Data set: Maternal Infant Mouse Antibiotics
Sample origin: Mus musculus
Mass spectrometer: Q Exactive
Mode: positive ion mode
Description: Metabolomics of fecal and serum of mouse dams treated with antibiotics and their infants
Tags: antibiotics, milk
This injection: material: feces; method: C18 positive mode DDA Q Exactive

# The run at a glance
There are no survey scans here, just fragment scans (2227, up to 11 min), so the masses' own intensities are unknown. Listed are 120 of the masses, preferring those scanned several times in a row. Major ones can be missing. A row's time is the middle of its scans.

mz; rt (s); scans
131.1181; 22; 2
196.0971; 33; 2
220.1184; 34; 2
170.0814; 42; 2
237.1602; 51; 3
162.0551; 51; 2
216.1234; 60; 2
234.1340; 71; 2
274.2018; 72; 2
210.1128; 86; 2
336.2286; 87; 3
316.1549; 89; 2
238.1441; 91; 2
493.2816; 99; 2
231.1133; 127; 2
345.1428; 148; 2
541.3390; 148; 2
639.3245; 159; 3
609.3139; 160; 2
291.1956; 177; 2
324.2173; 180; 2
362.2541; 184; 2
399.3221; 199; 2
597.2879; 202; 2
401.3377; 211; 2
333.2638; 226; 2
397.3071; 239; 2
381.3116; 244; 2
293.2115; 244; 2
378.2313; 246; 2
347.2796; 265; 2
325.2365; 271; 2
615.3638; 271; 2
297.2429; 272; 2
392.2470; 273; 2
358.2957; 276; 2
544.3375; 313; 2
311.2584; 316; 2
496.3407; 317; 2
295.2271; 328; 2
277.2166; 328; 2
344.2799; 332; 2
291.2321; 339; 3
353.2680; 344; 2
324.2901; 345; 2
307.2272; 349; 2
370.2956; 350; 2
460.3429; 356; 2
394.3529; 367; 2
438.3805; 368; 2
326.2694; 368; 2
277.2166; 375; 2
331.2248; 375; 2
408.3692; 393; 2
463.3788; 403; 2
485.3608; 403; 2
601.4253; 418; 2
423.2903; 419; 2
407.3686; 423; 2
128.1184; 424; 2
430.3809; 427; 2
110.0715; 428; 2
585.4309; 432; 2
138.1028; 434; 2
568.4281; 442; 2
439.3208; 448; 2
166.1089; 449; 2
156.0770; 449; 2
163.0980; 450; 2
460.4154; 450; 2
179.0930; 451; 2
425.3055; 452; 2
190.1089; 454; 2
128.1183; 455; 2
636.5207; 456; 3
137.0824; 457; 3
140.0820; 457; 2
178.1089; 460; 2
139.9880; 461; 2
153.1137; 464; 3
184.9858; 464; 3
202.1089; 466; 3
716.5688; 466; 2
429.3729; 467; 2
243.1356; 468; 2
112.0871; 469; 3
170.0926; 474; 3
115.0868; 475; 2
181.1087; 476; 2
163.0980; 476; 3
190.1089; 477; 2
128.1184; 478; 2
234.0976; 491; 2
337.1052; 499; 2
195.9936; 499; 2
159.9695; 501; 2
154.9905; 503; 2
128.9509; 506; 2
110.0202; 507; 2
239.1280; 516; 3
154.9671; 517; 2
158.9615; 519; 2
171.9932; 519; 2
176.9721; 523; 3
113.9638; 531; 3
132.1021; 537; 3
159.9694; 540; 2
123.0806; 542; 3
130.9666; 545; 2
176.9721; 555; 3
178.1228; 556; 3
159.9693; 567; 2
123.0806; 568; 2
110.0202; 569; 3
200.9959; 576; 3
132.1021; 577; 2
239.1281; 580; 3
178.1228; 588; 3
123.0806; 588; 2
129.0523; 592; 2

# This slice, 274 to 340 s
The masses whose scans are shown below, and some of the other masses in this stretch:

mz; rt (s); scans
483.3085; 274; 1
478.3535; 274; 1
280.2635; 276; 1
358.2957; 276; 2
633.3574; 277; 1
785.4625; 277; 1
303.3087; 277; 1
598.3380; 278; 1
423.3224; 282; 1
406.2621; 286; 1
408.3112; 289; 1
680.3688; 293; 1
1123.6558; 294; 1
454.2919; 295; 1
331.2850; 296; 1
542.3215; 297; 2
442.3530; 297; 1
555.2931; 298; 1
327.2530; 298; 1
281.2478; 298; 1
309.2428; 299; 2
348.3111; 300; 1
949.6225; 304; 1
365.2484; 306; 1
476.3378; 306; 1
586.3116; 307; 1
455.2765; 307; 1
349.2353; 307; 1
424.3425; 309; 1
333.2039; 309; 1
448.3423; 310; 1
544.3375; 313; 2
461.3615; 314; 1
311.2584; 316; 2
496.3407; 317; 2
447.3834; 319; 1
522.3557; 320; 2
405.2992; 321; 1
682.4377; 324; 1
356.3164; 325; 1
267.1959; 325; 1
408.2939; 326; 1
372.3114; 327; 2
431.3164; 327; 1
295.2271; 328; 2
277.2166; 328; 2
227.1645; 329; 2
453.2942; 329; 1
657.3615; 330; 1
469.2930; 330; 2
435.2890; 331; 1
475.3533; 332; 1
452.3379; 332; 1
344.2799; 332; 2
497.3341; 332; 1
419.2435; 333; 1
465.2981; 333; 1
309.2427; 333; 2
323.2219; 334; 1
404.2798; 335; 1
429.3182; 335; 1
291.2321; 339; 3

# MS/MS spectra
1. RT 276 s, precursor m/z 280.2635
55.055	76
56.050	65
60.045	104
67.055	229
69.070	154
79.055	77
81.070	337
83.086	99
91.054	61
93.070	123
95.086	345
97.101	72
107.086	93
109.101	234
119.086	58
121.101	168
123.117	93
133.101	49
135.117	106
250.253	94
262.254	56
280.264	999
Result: Composition C18H34NO+; not identified further.
Fragment ions:
- 55.055: C4H7+
- 56.050: C3H6N+
- 60.045: C2H6NO+
- 67.055: C5H7+
- 69.070: C5H9+
- 79.055: C6H7+
- 81.070: C6H9+
- 83.086: C6H11+
- 91.054: C7H7+
- 93.070: C7H9+
- 95.086: C7H11+
- 97.101: C7H13+
- 107.086: C8H11+
- 109.101: C8H13+
- 119.086: C9H11+
- 123.117: C9H15+
- 250.253: C17H32N+ (loss of CH2O)
- 262.254: C18H32N+ (loss of H2O)
- 280.264: precursor

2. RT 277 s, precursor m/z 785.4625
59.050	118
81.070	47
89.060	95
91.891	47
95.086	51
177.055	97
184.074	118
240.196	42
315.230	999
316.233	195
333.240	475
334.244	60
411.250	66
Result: Small ions: 95.086 C7H11+, 89.060 C4H9O2+, 59.050 C3H7O+. Formula: undetermined. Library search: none.

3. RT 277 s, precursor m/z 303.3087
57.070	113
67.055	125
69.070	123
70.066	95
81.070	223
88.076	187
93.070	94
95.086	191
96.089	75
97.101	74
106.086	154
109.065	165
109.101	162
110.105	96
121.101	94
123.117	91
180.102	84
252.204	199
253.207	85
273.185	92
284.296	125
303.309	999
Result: Small ions: 97.101 C7H13+, 95.086 C7H11+, 93.070 C7H9+, 88.076 C4H10NO+, 81.070 C6H9+, 70.066 C4H8N+, 69.070 C5H9+, 67.055 C5H7+. Possible markers: 70.066 (proline immonium). Formula: undetermined. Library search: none.

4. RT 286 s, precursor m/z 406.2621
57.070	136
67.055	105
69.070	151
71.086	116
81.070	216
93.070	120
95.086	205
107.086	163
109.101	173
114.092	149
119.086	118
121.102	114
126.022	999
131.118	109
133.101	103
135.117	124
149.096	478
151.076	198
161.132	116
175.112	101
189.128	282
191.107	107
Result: Ion C20H40NO5S+, likely [M+H]+ of C20H39NO5S; structure open.
Fragment ions:
- 57.070: C4H9+
- 67.055: C5H7+
- 69.070: C5H9+
- 71.086: C5H11+
- 81.070: C6H9+
- 93.070: C7H9+
- 95.086: C7H11+
- 107.086: C8H11+
- 109.101: C8H13+
- 114.092: C6H12NO+
- 119.086: C9H11+
- 126.022: C2H8NO3S+
- 149.096: C10H13O+
- 151.076: C9H11O2+
- 161.132: C12H17+
- 175.112: C12H15O+
- 189.128: C13H17O+
- 191.107: C12H15O2+

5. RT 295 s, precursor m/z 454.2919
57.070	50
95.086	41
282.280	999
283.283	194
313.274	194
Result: [M+H]+ of C21H44NO7P. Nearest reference: LPE 16:0; the fit is partial. The spectrum gives chain length, not branching or attachment site.
Fragment ions:
- 95.086: C7H11+
- 282.280: C18H36NO+
- 313.274: C19H37O3+

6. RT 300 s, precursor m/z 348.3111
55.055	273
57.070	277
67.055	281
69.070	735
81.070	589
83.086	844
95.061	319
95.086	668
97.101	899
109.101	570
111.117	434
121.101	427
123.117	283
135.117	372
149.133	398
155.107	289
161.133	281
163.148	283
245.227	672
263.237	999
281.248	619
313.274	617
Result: Composition C19H42NO4+; not identified further. Class: Fatty Acyls.
Fragment ions:
- 55.055: C4H7+
- 57.070: C4H9+
- 67.055: C5H7+
- 69.070: C5H9+
- 81.070: C6H9+
- 83.086: C6H11+
- 95.086: C7H11+
- 97.101: C7H13+
- 109.101: C8H13+
- 111.117: C8H15+
- 123.117: C9H15+
- 149.133: C11H17+
- 155.107: C9H15O2+
- 161.133: C12H17+
- 163.148: C12H19+
- 245.227: C18H29+
- 263.237: C18H31O+
- 281.248: C18H33O2+
- 313.274: C19H37O3+ (loss of H2O + NH3)

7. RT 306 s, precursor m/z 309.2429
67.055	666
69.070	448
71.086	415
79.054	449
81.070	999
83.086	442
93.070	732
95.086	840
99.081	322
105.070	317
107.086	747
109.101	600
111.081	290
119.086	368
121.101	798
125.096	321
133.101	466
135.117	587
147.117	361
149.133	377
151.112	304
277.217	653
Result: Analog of FA 18:2;O; mass difference +12.0000, +C. Formula C19H32O3, [M+H]+. Treat the relationship as a lead only.
Fragment ions:
- 67.055: C5H7+
- 69.070: C5H9+
- 71.086: C5H11+
- 79.054: C6H7+
- 81.070: C6H9+
- 83.086: C6H11+
- 93.070: C7H9+
- 95.086: C7H11+
- 99.081: C6H11O+
- 105.070: C8H9+
- 107.086: C8H11+
- 109.101: C8H13+
- 111.081: C7H11O+
- 119.086: C9H11+
- 125.096: C8H13O+
- 147.117: C11H15+
- 149.133: C11H17+
- 151.112: C10H15O+

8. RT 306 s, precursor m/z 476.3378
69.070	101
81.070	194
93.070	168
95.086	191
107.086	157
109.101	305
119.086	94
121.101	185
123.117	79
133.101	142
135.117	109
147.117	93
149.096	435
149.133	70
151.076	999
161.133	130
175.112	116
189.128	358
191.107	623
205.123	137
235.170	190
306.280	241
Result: Composition C28H46NO5+; not identified further.
Fragment ions:
- 69.070: C5H9+
- 81.070: C6H9+
- 93.070: C7H9+
- 95.086: C7H11+
- 107.086: C8H11+
- 109.101: C8H13+
- 119.086: C9H11+
- 123.117: C9H15+
- 147.117: C11H15+
- 149.096: C10H13O+
- 149.133: C11H17+
- 151.076: C9H11O2+
- 161.133: C12H17+
- 175.112: C12H15O+
- 189.128: C13H17O+
- 191.107: C12H15O2+
- 205.123: C13H17O2+
- 235.170: C15H23O2+
- 306.280: C20H36NO+

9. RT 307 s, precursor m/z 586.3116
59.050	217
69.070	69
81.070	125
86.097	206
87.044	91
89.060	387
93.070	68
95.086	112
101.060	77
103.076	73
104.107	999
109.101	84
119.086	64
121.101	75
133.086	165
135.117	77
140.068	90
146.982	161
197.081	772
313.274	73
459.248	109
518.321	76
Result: Small ions: 119.086 C9H11+, 109.101 C8H13+, 104.107 C5H14NO+, 103.076 C5H11O2+, 101.060 C5H9O2+, 95.086 C7H11+, 93.070 C7H9+, 89.060 C4H9O2+, 87.044 C4H7O2+, 86.097 C5H12N+, 81.070 C6H9+, 69.070 C5H9+, 59.050 C3H7O+. Possible markers: 104.107 (choline), 89.060 (polyethylene glycol unit), 86.097 (leucine or isoleucine immonium). Formula: undetermined. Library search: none.

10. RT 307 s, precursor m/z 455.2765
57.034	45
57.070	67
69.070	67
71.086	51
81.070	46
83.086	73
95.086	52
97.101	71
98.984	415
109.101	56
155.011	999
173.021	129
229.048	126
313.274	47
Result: Ion C21H44O8P+, likely [M+H]+ of C21H43O8P; structure open. Class: Glycerophospholipids.
Fragment ions:
- 57.034: C3H5O+
- 57.070: C4H9+
- 69.070: C5H9+
- 71.086: C5H11+
- 81.070: C6H9+
- 83.086: C6H11+
- 95.086: C7H11+
- 97.101: C7H13+
- 98.984: H4O4P+
- 109.101: C8H13+
- 155.011: C3H8O5P+
- 173.021: C3H10O6P+
- 229.048: C6H14O7P+
- 313.274: C19H37O3+

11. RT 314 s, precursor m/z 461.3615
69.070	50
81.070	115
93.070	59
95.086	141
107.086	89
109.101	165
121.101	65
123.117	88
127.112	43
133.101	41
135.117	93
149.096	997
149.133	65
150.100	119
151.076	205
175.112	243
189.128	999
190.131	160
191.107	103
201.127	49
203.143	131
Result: Best ion formula, uncertain: C29H49O4+.
Fragment ions:
- 69.070: C5H9+
- 81.070: C6H9+
- 93.070: C7H9+
- 95.086: C7H11+
- 107.086: C8H11+
- 109.101: C8H13+
- 123.117: C9H15+
- 127.112: C8H15O+
- 149.096: C10H13O+
- 149.133: C11H17+
- 151.076: C9H11O2+
- 175.112: C12H15O+
- 189.128: C13H17O+
- 191.107: C12H15O2+
- 201.127: C14H17O+
- 203.143: C14H19O+

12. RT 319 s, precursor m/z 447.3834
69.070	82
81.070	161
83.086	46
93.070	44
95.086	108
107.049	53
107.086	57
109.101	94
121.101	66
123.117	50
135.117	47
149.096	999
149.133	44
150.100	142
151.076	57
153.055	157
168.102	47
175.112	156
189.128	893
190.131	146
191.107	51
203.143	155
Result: Ion C29H51O3+, likely [M+H]+ of C29H50O3; structure open. Class: Prenol lipids.
Fragment ions:
- 69.070: C5H9+
- 81.070: C6H9+
- 83.086: C6H11+
- 93.070: C7H9+
- 95.086: C7H11+
- 107.049: C7H7O+
- 107.086: C8H11+
- 109.101: C8H13+
- 123.117: C9H15+
- 149.096: C10H13O+
- 149.133: C11H17+
- 151.076: C9H11O2+
- 153.055: C8H9O3+
- 175.112: C12H15O+
- 189.128: C13H17O+
- 191.107: C12H15O2+
- 203.143: C14H19O+

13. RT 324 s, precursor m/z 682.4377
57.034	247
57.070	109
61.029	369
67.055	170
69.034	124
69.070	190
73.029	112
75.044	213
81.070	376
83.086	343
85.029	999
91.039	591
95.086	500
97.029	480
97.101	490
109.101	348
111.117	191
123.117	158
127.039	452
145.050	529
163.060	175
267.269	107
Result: Ion C33H64NO13+, likely [M+NH4]+ of C33H60O13; structure open.
Fragment ions:
- 57.034: C3H5O+
- 57.070: C4H9+
- 61.029: C2H5O2+
- 67.055: C5H7+
- 69.034: C4H5O+
- 69.070: C5H9+
- 73.029: C3H5O2+
- 75.044: C3H7O2+
- 81.070: C6H9+
- 83.086: C6H11+
- 85.029: C4H5O2+
- 91.039: C3H7O3+
- 95.086: C7H11+
- 97.029: C5H5O2+
- 97.101: C7H13+
- 109.101: C8H13+
- 111.117: C8H15+
- 123.117: C9H15+
- 127.039: C6H7O3+
- 145.050: C6H9O4+
- 163.060: C6H11O5+
- 267.269: C18H35O+

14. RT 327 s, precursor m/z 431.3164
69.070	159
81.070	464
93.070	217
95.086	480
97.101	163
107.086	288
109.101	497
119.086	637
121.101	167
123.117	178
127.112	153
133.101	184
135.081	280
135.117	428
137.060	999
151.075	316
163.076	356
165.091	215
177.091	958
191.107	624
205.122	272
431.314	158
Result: Ion C27H43O4+, likely [M+H]+ of C27H42O4; structure open.
Fragment ions:
- 69.070: C5H9+
- 81.070: C6H9+
- 93.070: C7H9+
- 95.086: C7H11+
- 97.101: C7H13+
- 107.086: C8H11+
- 109.101: C8H13+
- 119.086: C9H11+
- 123.117: C9H15+
- 127.112: C8H15O+
- 135.081: C9H11O+
- 137.060: C8H9O2+
- 151.075: C9H11O2+
- 163.076: C10H11O2+
- 165.091: C10H13O2+
- 177.091: C11H13O2+
- 191.107: C12H15O2+
- 205.122: C13H17O2+
- 431.314: precursor
Possible structures for C27H42O4 [M+H]+ (probability):
- 0.13 Plastoquinone 1, CC(=CCCC(C)=CCc1cc(O)cc(C)c1O)CCC=C(C)CCC(O)C(C)(C)O
- 0.11 CC(C)=CCCC(C)(O)C(O)CCC(C)=CCCC1(C)CCc2cc(O)cc(C)c2O1
- 0.09 CC(=CCCC1(C)CCc2cc(O)cc(C)c2O1)CCCC(C)C(=O)C(O)CC(C)C
- 0.08 CC(=CCCC1(C)CCc2cc(O)cc(C)c2O1)CCC=C(C)CCC(O)C(C)(C)O (in silico)
- 0.08 CC(=CCCC1(C)CCc2c(O)cc(C)cc2O1)CCC=C(C)CCC(O)C(C)(C)O
- 0.51 not listed

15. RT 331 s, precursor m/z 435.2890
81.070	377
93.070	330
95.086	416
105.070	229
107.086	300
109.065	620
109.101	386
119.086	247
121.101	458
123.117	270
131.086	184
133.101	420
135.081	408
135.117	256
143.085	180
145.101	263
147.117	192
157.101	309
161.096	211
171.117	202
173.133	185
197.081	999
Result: Small ions: 173.133 C13H17+, 171.117 C13H15+, 157.101 C12H13+, 147.117 C11H15+, 145.101 C11H13+, 143.085 C11H11+, 135.081 C9H11O+, 131.086 C10H11+, 123.117 C9H15+, 119.086 C9H11+, 109.101 C8H13+, 109.065 C7H9O+, 107.086 C8H11+, 105.070 C8H9+, 95.086 C7H11+, 93.070 C7H9+, 81.070 C6H9+. Candidate ion formulas, none certain: C21H43N2O5S+, score 0.33. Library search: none.

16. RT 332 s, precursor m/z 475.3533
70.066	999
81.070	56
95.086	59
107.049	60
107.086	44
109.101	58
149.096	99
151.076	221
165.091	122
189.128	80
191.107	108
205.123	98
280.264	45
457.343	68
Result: Best ion formula, uncertain: C28H47N2O4+. Another ion of the same compound would help confirm this.
Fragment ions:
- 70.066: C4H8N+
- 81.070: C6H9+
- 95.086: C7H11+
- 107.049: C7H7O+
- 107.086: C8H11+
- 109.101: C8H13+
- 149.096: C10H13O+
- 151.076: C9H11O2+
- 165.091: C10H13O2+
- 189.128: C13H17O+
- 191.107: C12H15O2+
- 205.123: C13H17O2+
- 280.264: C18H34NO+
- 457.343: C28H45N2O3+ (loss of H2O)

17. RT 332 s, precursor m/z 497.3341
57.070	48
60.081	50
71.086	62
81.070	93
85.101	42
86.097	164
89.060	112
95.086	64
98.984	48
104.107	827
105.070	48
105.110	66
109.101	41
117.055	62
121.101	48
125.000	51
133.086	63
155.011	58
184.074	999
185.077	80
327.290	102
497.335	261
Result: Small ions: 117.055 C5H9O3+, 104.107 C5H14NO+, 95.086 C7H11+, 89.060 C4H9O2+, 86.097 C5H12N+, 81.070 C6H9+, 71.086 C5H11+, 60.081 C3H10N+. Possible markers: 104.107 (choline). Formula: undetermined. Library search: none.

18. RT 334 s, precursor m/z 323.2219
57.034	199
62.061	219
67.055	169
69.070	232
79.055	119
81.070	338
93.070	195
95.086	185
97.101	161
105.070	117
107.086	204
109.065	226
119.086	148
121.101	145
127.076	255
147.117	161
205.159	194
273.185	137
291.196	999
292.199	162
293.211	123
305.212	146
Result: A weak lead: FA 18:4;O2 methyl ester, C19H30O4, [M+H]+.
Fragment ions:
- 57.034: C3H5O+
- 67.055: C5H7+
- 69.070: C5H9+
- 79.055: C6H7+
- 81.070: C6H9+
- 93.070: C7H9+
- 95.086: C7H11+
- 97.101: C7H13+
- 105.070: C8H9+
- 107.086: C8H11+
- 109.065: C7H9O+
- 119.086: C9H11+
- 127.076: C7H11O2+
- 147.117: C11H15+
- 205.159: C14H21O+
- 273.185: C18H25O2+
- 291.196: C18H27O3+ (loss of CH4O)
- 293.211: C18H29O3+ (loss of CH2O)
- 305.212: C19H29O3+ (loss of H2O)

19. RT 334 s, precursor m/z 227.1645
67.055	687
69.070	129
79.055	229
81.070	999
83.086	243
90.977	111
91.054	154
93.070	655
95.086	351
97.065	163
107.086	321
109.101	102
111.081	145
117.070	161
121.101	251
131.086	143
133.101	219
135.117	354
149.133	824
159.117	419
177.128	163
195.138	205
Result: Level 3: related to the [M+H-H2O]+ ion of Dodecanedioic acid, O=C(O)CCCCCCCCCCC(=O)O, with +CH2 (+14.0157 Da). That gives C13H23O3+. Treat the relationship as a lead only.
Fragment ions:
- 67.055: C5H7+
- 69.070: C5H9+
- 79.055: C6H7+
- 81.070: C6H9+
- 83.086: C6H11+
- 91.054: C7H7+
- 93.070: C7H9+
- 95.086: C7H11+
- 97.065: C6H9O+
- 107.086: C8H11+
- 109.101: C8H13+
- 111.081: C7H11O+
- 117.070: C9H9+
- 131.086: C10H11+
- 149.133: C11H17+ (loss of C2H6O3)
- 159.117: C12H15+

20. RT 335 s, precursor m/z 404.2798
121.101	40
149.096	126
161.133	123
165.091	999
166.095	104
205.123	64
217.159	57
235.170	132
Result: Composition C24H38NO4+; not identified further.
Fragment ions:
- 149.096: C10H13O+
- 161.133: C12H17+
- 165.091: C10H13O2+
- 205.123: C13H17O2+
- 217.159: C15H21O+
- 235.170: C15H23O2+

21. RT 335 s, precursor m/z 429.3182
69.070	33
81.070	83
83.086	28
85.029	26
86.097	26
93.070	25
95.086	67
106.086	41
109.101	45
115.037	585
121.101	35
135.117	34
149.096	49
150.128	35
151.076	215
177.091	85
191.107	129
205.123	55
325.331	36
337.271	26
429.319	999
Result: Ion C22H46NaO6+, likely [M+Na]+ of C22H46O6; structure open. This scan alone may not settle the call.
Fragment ions:
- 69.070: C5H9+
- 81.070: C6H9+
- 83.086: C6H11+
- 85.029: C4H5O2+
- 93.070: C7H9+
- 95.086: C7H11+
- 109.101: C8H13+
- 115.037: C3H8NaO3+
- 149.096: C10H13O+
- 151.076: C9H11O2+
- 337.271: C19H38NaO3+ (loss of C3H8O3)
- 429.319: precursor

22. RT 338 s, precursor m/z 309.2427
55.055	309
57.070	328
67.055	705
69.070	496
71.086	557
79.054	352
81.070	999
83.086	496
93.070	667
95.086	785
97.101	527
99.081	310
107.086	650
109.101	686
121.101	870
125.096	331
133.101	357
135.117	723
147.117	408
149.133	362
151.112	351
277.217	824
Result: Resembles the [M+H-H2O]+ spectrum of FA 18:1;O methyl ester (m/z 295.2632); the precursor differs by +O -H2. That gives C19H33O3+. Reads as CH2 oxidized to a carbonyl. The formula is firmer than the structure.
Fragment ions:
- 55.055: C4H7+
- 57.070: C4H9+
- 67.055: C5H7+
- 69.070: C5H9+
- 71.086: C5H11+
- 79.054: C6H7+
- 81.070: C6H9+
- 83.086: C6H11+
- 93.070: C7H9+
- 95.086: C7H11+
- 97.101: C7H13+
- 99.081: C6H11O+
- 107.086: C8H11+
- 109.101: C8H13+
- 125.096: C8H13O+
- 147.117: C11H15+
- 149.133: C11H17+
- 151.112: C10H15O+
- 277.217: C18H29O2+ (loss of CH4O)

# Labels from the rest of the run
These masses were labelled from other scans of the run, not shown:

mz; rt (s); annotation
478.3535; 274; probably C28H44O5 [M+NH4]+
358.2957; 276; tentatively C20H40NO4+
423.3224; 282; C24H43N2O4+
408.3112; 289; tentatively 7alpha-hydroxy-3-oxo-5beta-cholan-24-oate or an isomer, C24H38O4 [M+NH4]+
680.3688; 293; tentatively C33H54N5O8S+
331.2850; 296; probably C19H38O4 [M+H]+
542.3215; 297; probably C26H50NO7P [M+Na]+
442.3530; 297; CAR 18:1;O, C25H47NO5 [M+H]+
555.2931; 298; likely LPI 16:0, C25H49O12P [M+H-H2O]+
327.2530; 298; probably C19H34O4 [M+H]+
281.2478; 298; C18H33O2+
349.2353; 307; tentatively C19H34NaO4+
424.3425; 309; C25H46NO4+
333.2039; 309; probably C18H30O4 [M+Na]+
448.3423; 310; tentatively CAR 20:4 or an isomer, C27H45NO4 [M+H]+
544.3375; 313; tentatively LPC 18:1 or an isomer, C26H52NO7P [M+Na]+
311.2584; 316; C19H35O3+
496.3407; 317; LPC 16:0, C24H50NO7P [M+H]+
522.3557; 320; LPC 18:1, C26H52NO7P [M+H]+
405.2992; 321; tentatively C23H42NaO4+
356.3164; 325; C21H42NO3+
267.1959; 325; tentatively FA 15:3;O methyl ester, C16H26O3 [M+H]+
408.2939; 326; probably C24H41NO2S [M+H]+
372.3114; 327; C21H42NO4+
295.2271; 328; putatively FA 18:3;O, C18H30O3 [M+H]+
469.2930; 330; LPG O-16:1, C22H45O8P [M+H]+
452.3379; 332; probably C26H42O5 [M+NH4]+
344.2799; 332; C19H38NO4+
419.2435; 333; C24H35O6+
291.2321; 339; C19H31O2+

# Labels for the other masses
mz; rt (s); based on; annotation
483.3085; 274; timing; probably [M+Na]+ of the molecule that gives 478.3535 (C28H44O5)
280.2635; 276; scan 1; C18H34NO+
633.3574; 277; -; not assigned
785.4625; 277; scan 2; not assigned
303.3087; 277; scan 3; not assigned
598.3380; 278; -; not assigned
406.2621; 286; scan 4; probably C20H39NO5S [M+H]+
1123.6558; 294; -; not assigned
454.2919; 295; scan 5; tentatively LPE 16:0 or an isomer, C21H44NO7P [M+H]+
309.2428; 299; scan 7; probably C19H32O3 [M+H]+
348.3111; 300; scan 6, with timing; probably [M+NH4]+ of the molecule that gives 331.2850 (C19H38O4)
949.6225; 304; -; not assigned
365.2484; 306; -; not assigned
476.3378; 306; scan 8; C28H46NO5+
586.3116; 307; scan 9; not assigned
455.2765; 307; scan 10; probably C21H43O8P [M+H]+
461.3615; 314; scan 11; tentatively C29H49O4+
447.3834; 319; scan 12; probably C29H50O3 [M+H]+
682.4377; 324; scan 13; probably C33H60O13 [M+NH4]+
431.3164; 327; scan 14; probably C27H42O4 [M+H]+
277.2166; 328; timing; probably [M+H-H2O]+ of the molecule that gives 295.2271 (putatively FA 18:3;O)
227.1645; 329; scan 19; C13H23O3+
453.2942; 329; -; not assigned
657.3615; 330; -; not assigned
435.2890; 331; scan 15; not assigned
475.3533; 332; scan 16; tentatively C28H47N2O4+
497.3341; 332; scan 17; not assigned
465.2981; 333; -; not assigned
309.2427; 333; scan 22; C19H33O3+
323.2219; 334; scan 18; tentatively FA 18:4;O2 methyl ester, C19H30O4 [M+H]+
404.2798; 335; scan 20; C24H38NO4+
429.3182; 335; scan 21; probably C22H46O6 [M+Na]+

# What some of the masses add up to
- At 274 s, 2 masses probably come from one molecule, C28H44O5: 478.3535 [M+NH4]+ and 483.3085 [M+Na]+.
- At 296 s, 2 masses probably come from one molecule, C19H38O4: 331.2850 [M+H]+ and 348.3111 [M+NH4]+.
- At 328 s, 2 masses probably come from one molecule, putatively FA 18:3;O (C18H30O3): 295.2271 [M+H]+ and 277.2166 [M+H-H2O]+.